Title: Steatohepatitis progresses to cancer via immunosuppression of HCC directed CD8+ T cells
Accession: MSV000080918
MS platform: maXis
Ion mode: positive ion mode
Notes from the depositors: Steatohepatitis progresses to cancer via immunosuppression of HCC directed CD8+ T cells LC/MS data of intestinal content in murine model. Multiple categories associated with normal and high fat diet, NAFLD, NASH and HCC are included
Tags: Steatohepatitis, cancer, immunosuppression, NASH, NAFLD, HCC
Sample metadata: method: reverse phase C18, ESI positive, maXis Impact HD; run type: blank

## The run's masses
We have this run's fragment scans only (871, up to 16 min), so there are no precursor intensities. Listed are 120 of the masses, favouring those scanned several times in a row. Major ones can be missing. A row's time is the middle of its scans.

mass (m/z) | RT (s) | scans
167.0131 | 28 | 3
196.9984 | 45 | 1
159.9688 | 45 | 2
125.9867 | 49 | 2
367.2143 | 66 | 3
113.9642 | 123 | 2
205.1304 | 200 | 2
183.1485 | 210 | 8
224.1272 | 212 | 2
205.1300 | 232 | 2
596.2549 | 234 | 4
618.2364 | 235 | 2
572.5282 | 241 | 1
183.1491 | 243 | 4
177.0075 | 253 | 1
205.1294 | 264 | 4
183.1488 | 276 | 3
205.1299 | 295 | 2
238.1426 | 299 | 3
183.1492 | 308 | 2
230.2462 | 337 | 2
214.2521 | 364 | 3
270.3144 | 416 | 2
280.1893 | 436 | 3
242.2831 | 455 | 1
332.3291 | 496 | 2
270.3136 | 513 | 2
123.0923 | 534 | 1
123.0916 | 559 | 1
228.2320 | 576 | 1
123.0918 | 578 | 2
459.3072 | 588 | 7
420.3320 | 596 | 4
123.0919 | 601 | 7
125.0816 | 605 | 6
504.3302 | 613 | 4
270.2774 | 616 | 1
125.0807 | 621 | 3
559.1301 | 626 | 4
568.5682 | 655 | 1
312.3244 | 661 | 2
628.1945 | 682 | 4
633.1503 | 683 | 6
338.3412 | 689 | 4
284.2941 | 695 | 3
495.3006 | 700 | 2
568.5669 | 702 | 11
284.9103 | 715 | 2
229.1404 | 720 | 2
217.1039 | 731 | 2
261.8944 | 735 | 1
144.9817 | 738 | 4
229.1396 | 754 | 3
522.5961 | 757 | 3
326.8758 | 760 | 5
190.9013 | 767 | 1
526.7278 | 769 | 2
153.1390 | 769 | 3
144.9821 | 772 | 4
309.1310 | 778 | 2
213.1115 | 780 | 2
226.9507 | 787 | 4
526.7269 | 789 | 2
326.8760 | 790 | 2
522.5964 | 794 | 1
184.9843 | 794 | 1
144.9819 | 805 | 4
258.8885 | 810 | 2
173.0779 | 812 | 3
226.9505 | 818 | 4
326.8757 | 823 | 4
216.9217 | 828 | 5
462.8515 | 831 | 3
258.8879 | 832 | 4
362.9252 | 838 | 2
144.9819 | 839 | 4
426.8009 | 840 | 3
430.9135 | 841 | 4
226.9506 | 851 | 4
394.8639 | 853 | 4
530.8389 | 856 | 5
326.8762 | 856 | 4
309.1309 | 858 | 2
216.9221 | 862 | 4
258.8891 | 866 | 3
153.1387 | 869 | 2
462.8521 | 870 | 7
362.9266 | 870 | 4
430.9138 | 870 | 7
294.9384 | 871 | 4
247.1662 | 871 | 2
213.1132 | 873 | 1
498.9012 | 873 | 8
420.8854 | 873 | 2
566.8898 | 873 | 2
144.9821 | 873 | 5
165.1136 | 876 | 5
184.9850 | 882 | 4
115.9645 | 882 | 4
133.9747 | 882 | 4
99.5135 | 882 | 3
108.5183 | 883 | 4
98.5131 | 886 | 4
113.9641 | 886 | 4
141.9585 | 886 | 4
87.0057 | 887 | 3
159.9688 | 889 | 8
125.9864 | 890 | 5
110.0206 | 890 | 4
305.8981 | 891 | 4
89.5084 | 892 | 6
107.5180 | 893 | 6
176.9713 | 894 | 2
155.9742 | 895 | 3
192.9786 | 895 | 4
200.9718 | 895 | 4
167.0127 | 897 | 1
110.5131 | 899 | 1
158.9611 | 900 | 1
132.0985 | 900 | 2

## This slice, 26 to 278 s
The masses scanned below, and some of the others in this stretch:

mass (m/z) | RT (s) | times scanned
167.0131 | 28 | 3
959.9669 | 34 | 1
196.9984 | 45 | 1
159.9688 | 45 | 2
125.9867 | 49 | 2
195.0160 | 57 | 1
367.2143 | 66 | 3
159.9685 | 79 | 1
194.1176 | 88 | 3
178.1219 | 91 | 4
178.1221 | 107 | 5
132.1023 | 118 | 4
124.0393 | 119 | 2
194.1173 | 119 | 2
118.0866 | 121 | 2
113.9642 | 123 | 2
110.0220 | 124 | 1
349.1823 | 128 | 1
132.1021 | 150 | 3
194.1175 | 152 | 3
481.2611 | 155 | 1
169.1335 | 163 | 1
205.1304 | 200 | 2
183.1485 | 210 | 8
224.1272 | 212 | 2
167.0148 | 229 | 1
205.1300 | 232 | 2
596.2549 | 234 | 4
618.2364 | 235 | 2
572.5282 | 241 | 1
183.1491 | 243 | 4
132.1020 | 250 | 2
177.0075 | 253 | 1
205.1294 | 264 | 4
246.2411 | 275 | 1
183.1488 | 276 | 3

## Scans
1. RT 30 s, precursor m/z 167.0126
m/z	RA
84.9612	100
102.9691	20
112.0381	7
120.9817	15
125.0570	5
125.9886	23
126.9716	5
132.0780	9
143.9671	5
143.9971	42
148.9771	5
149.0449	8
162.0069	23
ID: Likely inorganic or metal-containing ion. Estimated probability 0.80.

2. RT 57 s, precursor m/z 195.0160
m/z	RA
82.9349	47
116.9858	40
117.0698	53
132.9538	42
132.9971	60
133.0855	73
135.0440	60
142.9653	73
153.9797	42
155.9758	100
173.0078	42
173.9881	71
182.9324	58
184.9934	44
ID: Likely inorganic or metal-containing ion. A better scan would help confirm this. Estimated probability 0.77.

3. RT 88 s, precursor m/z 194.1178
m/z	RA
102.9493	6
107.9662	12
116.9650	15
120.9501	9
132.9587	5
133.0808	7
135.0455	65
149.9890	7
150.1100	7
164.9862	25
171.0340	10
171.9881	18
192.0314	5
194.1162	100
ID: Ion formula probably C11H16NO2+.

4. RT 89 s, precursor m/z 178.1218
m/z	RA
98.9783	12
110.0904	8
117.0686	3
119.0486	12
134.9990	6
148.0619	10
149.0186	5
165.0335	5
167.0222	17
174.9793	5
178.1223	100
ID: Ion formula probably C11H16NO+. A better scan would help confirm this.

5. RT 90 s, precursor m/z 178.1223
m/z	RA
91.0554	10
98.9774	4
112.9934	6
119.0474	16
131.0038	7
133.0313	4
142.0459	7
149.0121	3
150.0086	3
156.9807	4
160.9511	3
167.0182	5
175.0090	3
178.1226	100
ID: Ion formula probably C11H16NO+.

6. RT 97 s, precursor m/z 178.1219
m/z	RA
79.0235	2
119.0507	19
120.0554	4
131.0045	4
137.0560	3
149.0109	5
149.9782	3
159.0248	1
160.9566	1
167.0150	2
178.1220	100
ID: Ion formula C11H16NO+; adduct and structure open. A better scan would help confirm this.

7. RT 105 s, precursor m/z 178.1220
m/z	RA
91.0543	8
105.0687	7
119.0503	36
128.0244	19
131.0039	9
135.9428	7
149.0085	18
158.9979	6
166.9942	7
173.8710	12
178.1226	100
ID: Ion formula C11H16NO+; adduct and structure open.

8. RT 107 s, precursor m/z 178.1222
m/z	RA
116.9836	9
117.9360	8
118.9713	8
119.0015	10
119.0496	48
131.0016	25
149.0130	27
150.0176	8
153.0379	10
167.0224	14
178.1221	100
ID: Ion formula C11H16NO+; adduct and structure open. A better scan would help confirm this.

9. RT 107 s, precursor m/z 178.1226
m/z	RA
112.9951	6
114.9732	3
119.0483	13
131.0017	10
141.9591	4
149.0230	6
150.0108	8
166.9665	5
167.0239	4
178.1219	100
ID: Ion formula probably C11H16NO+.

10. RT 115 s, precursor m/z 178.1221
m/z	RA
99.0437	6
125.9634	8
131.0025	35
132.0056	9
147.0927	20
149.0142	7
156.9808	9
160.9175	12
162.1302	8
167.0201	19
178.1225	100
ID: Ion formula C11H16NO+; adduct and structure open. A better scan would help confirm this.

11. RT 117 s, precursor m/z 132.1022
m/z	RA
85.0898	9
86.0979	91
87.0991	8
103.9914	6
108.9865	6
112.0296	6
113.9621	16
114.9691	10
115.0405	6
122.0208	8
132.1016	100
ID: [M+H]+ of C6H13NO2; a weak lead is Leucine, CC(C)CC(N)C(=O)O or something close to it. Estimated probability 0.60. Class: Carboxylic acids and derivatives. A better scan would help confirm this.
Peak formulas, by exact mass: 86.0979 C5H12N+ (CH2O2 lost); 132.1016 C6H14NO2+ (precursor)

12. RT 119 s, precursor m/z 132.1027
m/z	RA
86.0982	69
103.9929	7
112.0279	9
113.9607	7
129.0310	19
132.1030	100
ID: Ion formula probably C6H14NO2+.

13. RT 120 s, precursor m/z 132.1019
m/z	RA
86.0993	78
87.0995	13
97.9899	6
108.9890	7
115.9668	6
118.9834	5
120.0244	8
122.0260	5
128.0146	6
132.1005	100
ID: Ion formula C6H14NO2+; adduct and structure open. A better scan would help confirm this.

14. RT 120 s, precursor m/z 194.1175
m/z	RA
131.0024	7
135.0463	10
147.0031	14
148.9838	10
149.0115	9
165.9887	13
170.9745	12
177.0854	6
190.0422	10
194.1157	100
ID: Ion formula probably C11H16NO2+. A better scan would help confirm this.

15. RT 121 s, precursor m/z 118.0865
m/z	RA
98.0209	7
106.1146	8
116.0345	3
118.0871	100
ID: Ion formula probably C5H12NO2+.

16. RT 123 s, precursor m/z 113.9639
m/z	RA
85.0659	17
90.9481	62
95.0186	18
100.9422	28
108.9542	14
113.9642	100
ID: Likely iron adduct ion: FeC2H4NO+. A better scan would help confirm this. Estimated probability 0.90.

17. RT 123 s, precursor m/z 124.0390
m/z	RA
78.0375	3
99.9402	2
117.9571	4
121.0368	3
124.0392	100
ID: Ion formula probably C6H6NO2+.

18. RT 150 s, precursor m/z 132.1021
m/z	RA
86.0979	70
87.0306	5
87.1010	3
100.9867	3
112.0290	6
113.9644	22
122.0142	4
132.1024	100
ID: [M+H]+ of C6H13NO2; a weak lead is Leucine, CC(C)CC(N)C(=O)O or something close to it. Estimated probability 0.60. Class: Carboxylic acids and derivatives.
Peak formulas, by exact mass: 86.0979 C5H12N+ (CH2O2 lost); 132.1024 C6H14NO2+ (precursor)

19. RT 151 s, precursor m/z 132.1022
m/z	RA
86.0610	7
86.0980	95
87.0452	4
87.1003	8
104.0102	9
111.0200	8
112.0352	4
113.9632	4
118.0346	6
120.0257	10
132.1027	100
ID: [M+H]+ of C6H13NO2; a weak lead is Leucine, CC(C)CC(N)C(=O)O or something close to it. Estimated probability 0.57. Class: Carboxylic acids and derivatives. A better scan would help confirm this.
Peak formulas, by exact mass: 86.0610 C4H8NO+ (C2H6O lost); 86.0980 C5H12N+ (CH2O2 lost); 132.1027 C6H14NO2+ (precursor)

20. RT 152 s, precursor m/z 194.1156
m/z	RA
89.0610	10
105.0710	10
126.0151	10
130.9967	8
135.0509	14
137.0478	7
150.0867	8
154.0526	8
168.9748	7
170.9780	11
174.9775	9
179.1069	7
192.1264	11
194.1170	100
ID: Ion formula probably C11H16NO2+. A better scan would help confirm this.

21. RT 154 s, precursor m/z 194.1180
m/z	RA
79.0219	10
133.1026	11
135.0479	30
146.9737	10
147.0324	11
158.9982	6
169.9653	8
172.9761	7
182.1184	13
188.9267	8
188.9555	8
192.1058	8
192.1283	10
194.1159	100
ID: Ion formula C11H16NO2+; adduct and structure open. A better scan would help confirm this.

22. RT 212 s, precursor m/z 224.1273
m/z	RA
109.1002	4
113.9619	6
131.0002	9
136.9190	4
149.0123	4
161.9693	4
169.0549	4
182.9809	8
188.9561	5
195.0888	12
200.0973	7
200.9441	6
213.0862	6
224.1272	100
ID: Ion formula probably C10H19NNaO3+. This ion alone may not settle the call.

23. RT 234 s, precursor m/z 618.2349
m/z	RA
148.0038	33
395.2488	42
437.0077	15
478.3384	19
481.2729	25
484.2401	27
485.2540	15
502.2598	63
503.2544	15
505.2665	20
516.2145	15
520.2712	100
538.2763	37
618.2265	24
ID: Ion C26H45NNaO10S2+, likely [M+Na]+ of C26H45NO10S2; structure open. A better scan would help confirm this. Estimated probability 0.80.
Ranked candidates for C26H45NO10S2 [M+Na]+: 3-Sulfocholyltaurine, CC(CCC(=O)NCCS(=O)(=O)O)C1CCC2C3C(O)CC4CC(OS(=O)(=O)O)CCC4(C)C3CC(O)C12C 11%; CC(CCC(=O)NCCS(=O)(=O)O)C1CCC2C3C(OS(=O)(=O)O)CC4CC(O)CCC4(C)C3CC(O)C12C 7%; something else 82%
Peak formulas, by exact mass: 481.2729 C24H42NaO8+ (C2H3NO2S2 lost); 505.2665 C25H45O6S2+ (CNNaO4 lost); 520.2712 C26H43NNaO6S+ (H2O4S lost); 538.2763 C26H45NNaO7S+ (SO3 lost)

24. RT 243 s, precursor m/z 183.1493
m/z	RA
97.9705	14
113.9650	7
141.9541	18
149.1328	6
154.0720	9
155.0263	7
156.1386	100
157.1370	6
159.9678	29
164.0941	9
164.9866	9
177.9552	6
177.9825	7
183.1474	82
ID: Ion formula probably C10H19N2O+. Estimated probability 0.76.
Peak formulas, by exact mass: 156.1386 C9H18NO+ (HCN lost); 183.1474 C10H19N2O+ (precursor)

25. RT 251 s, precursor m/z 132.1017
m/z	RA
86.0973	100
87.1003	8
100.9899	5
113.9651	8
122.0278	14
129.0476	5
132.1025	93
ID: [M+H]+ of C6H13NO2; a weak lead is Leucine, CC(C)CC(N)C(=O)O or something close to it. Estimated probability 0.61. Class: Carboxylic acids and derivatives.
Peak formulas, by exact mass: 86.0973 C5H12N+ (CH2O2 lost); 132.1025 C6H14NO2+ (precursor)

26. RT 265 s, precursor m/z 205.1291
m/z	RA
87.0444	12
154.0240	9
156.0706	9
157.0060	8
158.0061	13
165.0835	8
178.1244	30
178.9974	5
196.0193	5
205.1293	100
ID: Ion formula probably C10H18N2NaO+. This ion alone may not settle the call.

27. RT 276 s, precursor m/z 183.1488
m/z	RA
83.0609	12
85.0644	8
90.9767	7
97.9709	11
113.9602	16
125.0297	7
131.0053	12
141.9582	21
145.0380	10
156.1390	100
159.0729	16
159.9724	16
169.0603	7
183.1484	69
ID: Ion C10H19N2O+, likely [M+H]+ of C10H18N2O; structure open. Estimated probability 0.87.
Peak formulas, by exact mass: 83.0609 C4H7N2+ (C6H12O lost); 85.0644 C5H9O+ (C5H10N2 lost); 156.1390 C9H18NO+ (HCN lost); 183.1484 C10H19N2O+ (precursor)

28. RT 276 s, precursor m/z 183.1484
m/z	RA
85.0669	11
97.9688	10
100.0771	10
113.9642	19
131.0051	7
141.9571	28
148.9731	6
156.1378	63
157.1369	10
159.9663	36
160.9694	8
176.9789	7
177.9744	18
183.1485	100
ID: Ion C10H19N2O+, likely [M+H]+ of C10H18N2O; structure open.

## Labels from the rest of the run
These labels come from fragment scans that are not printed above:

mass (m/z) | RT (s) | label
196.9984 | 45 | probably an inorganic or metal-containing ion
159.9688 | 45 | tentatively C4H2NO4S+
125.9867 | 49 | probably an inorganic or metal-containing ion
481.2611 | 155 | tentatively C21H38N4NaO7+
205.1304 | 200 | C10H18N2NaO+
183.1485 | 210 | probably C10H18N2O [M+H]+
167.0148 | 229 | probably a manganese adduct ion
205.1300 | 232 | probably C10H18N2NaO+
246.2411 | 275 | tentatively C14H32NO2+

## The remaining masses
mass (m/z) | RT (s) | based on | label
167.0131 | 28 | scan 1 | probably an inorganic or metal-containing ion
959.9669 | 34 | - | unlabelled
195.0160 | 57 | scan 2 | probably an inorganic or metal-containing ion
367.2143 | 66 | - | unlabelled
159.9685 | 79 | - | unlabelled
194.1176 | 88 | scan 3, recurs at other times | tentatively C11H16NO2+ (perhaps background, or a peak's tail)
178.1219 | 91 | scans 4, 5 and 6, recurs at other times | tentatively C11H16NO+ (perhaps background, or a peak's tail)
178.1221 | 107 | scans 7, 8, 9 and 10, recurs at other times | probably C11H16NO+ (perhaps background, or a peak's tail)
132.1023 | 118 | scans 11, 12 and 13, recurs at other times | tentatively Leucine or an isomer, C6H13NO2 [M+H]+ (perhaps background, or a peak's tail)
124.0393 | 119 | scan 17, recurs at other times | tentatively C6H6NO2+ (perhaps background, or a peak's tail)
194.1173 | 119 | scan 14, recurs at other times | tentatively C11H16NO2+ (perhaps background, or a peak's tail)
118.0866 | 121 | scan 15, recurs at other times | tentatively C5H12NO2+ (perhaps background, or a peak's tail)
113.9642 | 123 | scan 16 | probably an iron adduct ion
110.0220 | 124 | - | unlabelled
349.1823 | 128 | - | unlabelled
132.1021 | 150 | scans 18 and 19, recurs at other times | tentatively Leucine or an isomer, C6H13NO2 [M+H]+ (perhaps background, or a peak's tail)
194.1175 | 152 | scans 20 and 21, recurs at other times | tentatively C11H16NO2+ (perhaps background, or a peak's tail)
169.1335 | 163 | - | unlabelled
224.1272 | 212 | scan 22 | tentatively C10H19NNaO3+
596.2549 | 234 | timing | probably [M+H]+ of the molecule that gives 618.2364 (C26H45NO10S2)
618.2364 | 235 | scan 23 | probably C26H45NO10S2 [M+Na]+
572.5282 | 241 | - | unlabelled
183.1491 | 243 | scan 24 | tentatively C10H19N2O+
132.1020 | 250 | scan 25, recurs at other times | tentatively Leucine or an isomer, C6H13NO2 [M+H]+ (perhaps background, or a peak's tail)
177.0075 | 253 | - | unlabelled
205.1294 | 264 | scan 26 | tentatively C10H18N2NaO+
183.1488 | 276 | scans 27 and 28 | probably C10H18N2O [M+H]+

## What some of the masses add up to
- At 235 s, 2 masses probably come from one molecule, C26H45NO10S2: 618.2364 [M+Na]+ and 596.2549 [M+H]+.